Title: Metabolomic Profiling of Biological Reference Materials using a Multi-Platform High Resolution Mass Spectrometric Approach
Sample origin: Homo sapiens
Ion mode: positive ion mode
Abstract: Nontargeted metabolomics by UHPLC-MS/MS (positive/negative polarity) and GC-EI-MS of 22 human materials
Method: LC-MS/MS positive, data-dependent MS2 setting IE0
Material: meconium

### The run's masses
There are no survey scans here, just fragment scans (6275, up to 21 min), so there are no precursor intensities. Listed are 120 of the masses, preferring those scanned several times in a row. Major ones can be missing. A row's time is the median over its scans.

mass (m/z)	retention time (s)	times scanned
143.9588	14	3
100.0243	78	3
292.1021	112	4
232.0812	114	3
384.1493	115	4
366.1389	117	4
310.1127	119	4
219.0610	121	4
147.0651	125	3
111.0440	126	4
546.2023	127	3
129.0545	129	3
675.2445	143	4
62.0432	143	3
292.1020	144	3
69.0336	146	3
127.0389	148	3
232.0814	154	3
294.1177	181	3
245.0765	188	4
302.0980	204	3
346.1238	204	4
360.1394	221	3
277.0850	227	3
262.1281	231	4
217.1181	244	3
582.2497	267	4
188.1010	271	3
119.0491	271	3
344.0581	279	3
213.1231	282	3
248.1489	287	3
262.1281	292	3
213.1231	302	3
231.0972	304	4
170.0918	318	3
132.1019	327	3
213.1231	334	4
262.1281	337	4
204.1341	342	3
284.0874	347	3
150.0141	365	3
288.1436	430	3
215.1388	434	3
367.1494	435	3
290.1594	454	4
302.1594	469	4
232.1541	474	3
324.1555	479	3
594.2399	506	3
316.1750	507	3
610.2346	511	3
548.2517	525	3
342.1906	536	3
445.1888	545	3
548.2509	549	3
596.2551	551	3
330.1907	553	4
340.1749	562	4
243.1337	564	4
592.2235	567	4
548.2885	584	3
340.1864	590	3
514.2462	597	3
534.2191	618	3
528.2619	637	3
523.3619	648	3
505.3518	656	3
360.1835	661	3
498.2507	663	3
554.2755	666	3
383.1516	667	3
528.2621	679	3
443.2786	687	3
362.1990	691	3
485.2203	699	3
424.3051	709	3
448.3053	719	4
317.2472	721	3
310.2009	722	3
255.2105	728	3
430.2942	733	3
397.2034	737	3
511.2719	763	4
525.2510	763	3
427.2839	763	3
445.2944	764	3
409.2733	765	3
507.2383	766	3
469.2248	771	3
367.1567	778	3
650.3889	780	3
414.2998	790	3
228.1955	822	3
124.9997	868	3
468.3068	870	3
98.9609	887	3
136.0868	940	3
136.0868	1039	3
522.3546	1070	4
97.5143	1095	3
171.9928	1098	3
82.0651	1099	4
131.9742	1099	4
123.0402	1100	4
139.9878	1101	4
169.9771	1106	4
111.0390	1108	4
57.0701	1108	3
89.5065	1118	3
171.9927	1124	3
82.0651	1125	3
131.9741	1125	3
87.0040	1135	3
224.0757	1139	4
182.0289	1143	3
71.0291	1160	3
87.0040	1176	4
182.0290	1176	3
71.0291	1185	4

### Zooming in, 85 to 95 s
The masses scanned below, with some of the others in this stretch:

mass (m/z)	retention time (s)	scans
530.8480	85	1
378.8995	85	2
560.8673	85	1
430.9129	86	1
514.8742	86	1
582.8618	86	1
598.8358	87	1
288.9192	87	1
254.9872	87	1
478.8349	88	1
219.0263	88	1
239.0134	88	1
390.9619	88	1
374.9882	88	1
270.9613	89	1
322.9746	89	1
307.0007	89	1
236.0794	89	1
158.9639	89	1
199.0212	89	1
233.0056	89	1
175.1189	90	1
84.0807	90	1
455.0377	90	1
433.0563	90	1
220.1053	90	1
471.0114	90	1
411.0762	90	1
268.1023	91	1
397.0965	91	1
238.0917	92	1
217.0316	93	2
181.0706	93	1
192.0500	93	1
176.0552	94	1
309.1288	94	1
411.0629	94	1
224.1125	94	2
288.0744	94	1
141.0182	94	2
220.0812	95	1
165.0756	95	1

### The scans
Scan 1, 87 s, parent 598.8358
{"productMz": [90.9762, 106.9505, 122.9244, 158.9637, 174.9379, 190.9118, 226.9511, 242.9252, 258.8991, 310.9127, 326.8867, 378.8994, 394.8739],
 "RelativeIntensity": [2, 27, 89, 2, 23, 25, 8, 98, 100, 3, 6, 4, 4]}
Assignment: Reads as inorganic or metal-containing ion. (p = 0.80)

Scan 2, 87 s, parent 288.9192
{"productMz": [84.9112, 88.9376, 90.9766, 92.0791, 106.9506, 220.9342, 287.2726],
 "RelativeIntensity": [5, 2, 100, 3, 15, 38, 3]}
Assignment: Reads as inorganic or metal-containing ion. (p = 0.80)

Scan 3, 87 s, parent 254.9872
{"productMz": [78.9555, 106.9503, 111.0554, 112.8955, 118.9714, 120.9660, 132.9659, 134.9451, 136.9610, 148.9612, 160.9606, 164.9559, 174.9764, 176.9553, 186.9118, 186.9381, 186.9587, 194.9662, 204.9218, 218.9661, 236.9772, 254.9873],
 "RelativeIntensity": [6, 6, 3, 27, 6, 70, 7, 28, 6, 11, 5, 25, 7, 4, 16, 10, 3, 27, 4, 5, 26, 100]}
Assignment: Ion formula C6H9KNaO7+; adduct and structure open. Another ion of the same compound would help confirm this.

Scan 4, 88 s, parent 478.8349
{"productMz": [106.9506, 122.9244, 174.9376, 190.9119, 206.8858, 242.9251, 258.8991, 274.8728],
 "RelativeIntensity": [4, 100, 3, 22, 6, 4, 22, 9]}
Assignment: Reads as inorganic or metal-containing ion. (p = 0.80)

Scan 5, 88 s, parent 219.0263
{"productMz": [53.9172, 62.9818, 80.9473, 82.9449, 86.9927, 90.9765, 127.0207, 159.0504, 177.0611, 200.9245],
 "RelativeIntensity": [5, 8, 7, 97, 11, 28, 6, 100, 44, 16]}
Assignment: Ion formula C6H12KO6+; adduct and structure open. Another ion of the same compound would help confirm this.

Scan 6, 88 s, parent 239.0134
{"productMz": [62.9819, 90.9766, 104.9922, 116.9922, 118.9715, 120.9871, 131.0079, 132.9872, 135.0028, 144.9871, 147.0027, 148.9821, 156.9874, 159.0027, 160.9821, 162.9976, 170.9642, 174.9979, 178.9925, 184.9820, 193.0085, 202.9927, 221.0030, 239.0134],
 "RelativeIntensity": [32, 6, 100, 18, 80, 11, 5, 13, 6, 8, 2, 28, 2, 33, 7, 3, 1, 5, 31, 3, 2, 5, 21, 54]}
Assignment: Neutral losses: H2O to 221.0030, C2H4O2 to 178.9925, C6H8O6 to 62.9819. Ranked ion formulas (unconfirmed): C7H12O5PS+, score 0.34. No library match.

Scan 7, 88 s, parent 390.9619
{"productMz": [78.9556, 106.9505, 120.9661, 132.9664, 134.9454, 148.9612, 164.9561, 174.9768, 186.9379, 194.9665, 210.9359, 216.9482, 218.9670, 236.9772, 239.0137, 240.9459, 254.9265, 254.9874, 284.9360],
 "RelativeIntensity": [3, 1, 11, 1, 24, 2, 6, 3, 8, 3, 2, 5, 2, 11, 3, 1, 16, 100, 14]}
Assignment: Reads as inorganic or metal-containing ion. (p = 0.65)

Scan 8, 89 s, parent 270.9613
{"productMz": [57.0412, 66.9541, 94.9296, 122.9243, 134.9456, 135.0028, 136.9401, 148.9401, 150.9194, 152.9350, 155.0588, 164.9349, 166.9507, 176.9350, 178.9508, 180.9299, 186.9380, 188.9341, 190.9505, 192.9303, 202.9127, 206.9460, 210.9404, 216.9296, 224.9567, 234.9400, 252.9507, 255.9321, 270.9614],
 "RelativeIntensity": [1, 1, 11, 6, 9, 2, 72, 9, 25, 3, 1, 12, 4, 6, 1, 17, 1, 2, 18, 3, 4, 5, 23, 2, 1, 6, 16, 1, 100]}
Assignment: Neutral losses: H2O to 252.9507, C2H4O2 to 210.9404, C6H8O6 to 94.9296. No confident formula. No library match.

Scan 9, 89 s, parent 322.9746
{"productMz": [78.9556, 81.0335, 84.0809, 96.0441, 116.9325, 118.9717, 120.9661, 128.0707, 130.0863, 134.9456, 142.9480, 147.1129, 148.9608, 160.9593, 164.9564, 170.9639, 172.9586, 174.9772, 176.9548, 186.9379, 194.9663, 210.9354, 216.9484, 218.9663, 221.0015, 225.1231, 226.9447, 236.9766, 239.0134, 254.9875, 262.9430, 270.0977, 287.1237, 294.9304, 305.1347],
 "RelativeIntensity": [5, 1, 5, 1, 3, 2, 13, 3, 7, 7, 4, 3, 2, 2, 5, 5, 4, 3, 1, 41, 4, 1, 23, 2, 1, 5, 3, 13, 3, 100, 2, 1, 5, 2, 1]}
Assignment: Reads as inorganic or metal-containing ion. (p = 0.65)

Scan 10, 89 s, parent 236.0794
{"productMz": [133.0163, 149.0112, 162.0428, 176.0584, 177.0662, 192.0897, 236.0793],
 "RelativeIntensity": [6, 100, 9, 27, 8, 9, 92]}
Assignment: Best ion formula, uncertain: C9H15KN3O2+. Another ion of the same compound would help confirm this. (p = 0.61).
Annotated peaks: 133.0163 = C5H6KN2+ | 149.0112 = C5H6KN2O+ loss of C4H9NO | 162.0428 = C6H9KN3+ loss of C3H6O2 | 176.0584 = C7H11KN3+ loss of C2H4O2 | 192.0897 = C8H15KN3+ loss of CO2 | 236.0793 = precursor

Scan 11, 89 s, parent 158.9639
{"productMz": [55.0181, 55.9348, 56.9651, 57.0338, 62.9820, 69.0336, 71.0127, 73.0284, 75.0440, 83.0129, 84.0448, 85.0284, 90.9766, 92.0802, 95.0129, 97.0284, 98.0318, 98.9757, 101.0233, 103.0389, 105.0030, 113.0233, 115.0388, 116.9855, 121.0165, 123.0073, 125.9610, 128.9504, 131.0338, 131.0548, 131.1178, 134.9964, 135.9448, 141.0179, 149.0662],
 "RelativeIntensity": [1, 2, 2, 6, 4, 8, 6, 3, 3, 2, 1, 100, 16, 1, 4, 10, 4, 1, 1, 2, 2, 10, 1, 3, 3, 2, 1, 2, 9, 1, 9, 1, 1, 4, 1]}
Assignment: Reads as salt cluster ion. A better scan would help confirm this. (p = 0.77)

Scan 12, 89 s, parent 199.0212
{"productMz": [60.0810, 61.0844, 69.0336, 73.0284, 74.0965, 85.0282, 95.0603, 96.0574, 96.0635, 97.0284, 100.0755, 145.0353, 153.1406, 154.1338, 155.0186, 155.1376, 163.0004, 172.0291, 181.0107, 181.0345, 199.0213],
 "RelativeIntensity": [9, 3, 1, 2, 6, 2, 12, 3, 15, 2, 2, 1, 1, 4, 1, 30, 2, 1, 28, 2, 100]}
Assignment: C6H8NaO6+; most likely C6H8O6 as [M+Na]+. No structure assigned.

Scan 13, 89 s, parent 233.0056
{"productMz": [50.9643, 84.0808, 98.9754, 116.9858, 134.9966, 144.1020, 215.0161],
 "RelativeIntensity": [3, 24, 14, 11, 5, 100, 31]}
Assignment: No confident formula. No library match.

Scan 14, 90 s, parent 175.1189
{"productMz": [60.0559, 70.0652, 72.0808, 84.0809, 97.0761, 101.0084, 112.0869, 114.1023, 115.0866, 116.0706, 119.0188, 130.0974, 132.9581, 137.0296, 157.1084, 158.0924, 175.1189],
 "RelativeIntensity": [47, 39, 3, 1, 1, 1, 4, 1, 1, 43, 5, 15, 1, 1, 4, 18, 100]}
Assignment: [M+H]+, C6H14N4O2, N=C(N)NCCCC(N)C(=O)O, Arginine [level 2].
Annotated peaks: 70.0652 = C4H8N+ | 72.0808 = C4H10N+ | 112.0869 = C5H10N3+ loss of CH5NO2 | 114.1023 = C5H12N3+ loss of CH3NO2 | 115.0866 = C5H11N2O+ loss of CH4N2O | 116.0706 = C5H10NO2+ (piece *CCCC(N)C(=O)O) | 130.0974 = C5H12N3O+ loss of CH3NO | 157.1084 = C6H13N4O+ loss of H2O | 158.0924 = C6H12N3O2+ loss of NH3 | 175.1189 = precursor

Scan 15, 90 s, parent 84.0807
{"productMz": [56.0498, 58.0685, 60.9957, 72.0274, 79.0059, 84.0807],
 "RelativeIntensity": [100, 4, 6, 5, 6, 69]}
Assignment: C5H10N+; most likely C5H9N as [M+H]+. No structure assigned. (p = 0.97).
Ranked candidates for C5H9N [M+H]+: 0.26 1,2,3,6-Tetrahydropyridine, C1=CCNCC1 | 0.05 1-methyl-1-azaspiro[2.2]pentane, CN1CC12CC2 | 0.04 N-ethylprop-2-yn-1-amine, C#CCNCC | 0.65 something else
Annotated peaks: 56.0498 = C3H6N+ loss of C2H4 | 84.0807 = precursor

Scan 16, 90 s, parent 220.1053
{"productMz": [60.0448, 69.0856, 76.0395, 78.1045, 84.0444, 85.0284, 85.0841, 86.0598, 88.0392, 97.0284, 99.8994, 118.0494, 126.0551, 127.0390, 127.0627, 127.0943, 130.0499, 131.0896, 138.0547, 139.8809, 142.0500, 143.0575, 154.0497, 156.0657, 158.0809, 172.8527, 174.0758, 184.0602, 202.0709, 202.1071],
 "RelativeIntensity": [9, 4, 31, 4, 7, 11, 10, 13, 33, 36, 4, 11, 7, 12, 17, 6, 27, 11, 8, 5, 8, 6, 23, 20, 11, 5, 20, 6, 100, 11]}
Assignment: [M+Na]+ of C9H15N3O2; best candidate, uncertain: Hercynine, C[N+](C)(C)C(Cc1cnc[nH]1)C(=O)[O-]. Another ion of the same compound would help confirm this. (p = 0.64).
Annotated peaks: 60.0448 = C2H6NO+ | 76.0395 = C2H6NO2+ | 84.0444 = C4H6NO+ | 85.0284 = C4H5O2+ | 86.0598 = C4H8NO+ | 88.0392 = C3H6NO2+ | 97.0284 = C5H5O2+ | 126.0551 = C6H8NO2+ loss of C3H7N2Na | 130.0499 = C6H7N2Na+• | 138.0547 = C7H8NO2+ loss of C2H7N2Na | 143.0575 = C7H8N2Na+ loss of C2H7NO2 | 158.0809 = C8H11N2Na+• | 174.0758 = C8H11N2NaO+•

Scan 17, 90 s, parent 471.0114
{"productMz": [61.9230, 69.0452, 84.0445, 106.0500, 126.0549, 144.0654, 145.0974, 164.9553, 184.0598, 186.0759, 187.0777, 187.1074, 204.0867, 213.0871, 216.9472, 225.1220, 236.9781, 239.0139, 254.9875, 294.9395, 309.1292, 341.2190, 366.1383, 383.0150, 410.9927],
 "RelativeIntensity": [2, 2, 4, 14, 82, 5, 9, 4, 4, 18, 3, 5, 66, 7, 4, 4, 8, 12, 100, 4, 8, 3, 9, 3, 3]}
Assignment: By mass alone: 145.0974 C6H13N2O2+, 144.0654 C6H10NO3+, 126.0549 C6H8NO2+, 106.0500 C3H8NO3+. No confident formula. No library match.

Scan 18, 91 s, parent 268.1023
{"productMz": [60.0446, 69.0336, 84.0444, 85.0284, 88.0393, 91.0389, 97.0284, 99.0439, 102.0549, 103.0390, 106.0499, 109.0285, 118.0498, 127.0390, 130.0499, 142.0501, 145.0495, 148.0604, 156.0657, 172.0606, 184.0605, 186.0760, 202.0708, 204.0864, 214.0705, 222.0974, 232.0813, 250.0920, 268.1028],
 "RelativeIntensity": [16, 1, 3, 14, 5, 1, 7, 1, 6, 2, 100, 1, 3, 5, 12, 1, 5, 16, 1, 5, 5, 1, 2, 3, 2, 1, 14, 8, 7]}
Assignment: Ion formula C9H18NO8+; adduct and structure open. (p = 1.00).
Annotated peaks: 60.0446 = C2H6NO+ | 85.0284 = C4H5O2+ | 88.0393 = C3H6NO2+ | 97.0284 = C5H5O2+ | 102.0549 = C4H8NO2+ | 106.0499 = C3H8NO3+ | 127.0390 = C6H7O3+ | 130.0499 = C5H8NO3+ | 145.0495 = C6H9O4+ | 148.0604 = C5H10NO4+ | 172.0606 = C7H10NO4+ | 184.0605 = C8H10NO4+ | 232.0813 = C9H14NO6+ loss of 2 H2O | 250.0920 = C9H16NO7+ loss of H2O | 268.1028 = precursor

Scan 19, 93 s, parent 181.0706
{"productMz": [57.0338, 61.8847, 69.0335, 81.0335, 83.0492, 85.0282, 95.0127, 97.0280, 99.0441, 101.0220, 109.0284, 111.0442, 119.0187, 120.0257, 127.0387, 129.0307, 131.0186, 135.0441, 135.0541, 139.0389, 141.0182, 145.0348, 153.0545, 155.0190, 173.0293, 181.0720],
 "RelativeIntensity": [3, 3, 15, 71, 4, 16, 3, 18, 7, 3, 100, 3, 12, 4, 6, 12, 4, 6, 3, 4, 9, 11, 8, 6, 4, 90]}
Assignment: Tentatively myo-Inositol, OC1C(O)C(O)C(O)C(O)C1O or a related isomer (C6H12O6, [M+H]+). (p = 0.58).
Annotated peaks: 69.0335 = C4H5O+ | 81.0335 = C5H5O+ | 85.0282 = C4H5O2+ | 97.0280 = C5H5O2+ | 99.0441 = C5H7O2+ | 109.0284 = C6H5O2+ | 127.0387 = C6H7O3+ loss of 3 H2O | 181.0720 = precursor

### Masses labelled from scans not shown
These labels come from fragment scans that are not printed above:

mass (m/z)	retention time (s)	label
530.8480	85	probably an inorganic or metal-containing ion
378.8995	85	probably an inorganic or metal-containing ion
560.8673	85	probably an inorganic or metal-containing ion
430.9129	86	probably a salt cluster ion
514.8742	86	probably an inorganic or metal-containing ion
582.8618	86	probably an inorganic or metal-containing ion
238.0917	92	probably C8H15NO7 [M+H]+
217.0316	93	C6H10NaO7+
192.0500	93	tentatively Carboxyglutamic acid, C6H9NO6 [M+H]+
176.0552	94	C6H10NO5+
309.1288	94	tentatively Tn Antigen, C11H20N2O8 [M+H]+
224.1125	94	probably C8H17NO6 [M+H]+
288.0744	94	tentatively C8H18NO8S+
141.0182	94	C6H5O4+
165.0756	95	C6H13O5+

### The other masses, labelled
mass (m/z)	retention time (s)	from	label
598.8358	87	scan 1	probably an inorganic or metal-containing ion
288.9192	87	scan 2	probably an inorganic or metal-containing ion
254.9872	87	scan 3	probably C6H9KNaO7+
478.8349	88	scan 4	probably an inorganic or metal-containing ion
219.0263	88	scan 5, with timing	probably [M+K]+ of the molecule that gives 181.0706 (tentatively myo-Inositol or an isomer)
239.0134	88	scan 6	no label
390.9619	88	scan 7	probably an inorganic or metal-containing ion
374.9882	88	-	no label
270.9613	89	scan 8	no label
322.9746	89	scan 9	probably an inorganic or metal-containing ion
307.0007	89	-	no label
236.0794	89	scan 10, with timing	probably [M+K]+ of the molecule that gives 220.1053 (tentatively Hercynine)
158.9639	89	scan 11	probably a salt cluster ion
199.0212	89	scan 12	probably C6H8O6 [M+Na]+
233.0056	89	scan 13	no label
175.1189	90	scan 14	putatively Arginine, C6H14N4O2 [M+H]+
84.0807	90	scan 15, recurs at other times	probably C5H9N [M+H]+ (perhaps background, or a peak's tail)
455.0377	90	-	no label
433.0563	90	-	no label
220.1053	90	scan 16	tentatively Hercynine, C9H15N3O2 [M+Na]+
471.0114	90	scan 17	no label
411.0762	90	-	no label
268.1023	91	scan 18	C9H18NO8+
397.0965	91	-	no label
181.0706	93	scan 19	tentatively myo-Inositol or an isomer, C6H12O6 [M+H]+
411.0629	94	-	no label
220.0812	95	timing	probably [M+H-H2O]+ of the molecule that gives 238.0917 (C8H15NO7)

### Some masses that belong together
- At 90 s, 2 masses probably come from one molecule, tentatively Hercynine (C9H15N3O2): 220.1053 [M+Na]+ and 236.0794 [M+K]+.
- At 92 s, 2 masses probably come from one molecule, C8H15NO7: 238.0917 [M+H]+ and 220.0812 [M+H-H2O]+.
- At 93 s, 2 masses probably come from one molecule, tentatively myo-Inositol or an isomer (C6H12O6): 181.0706 [M+H]+ and 219.0263 [M+K]+.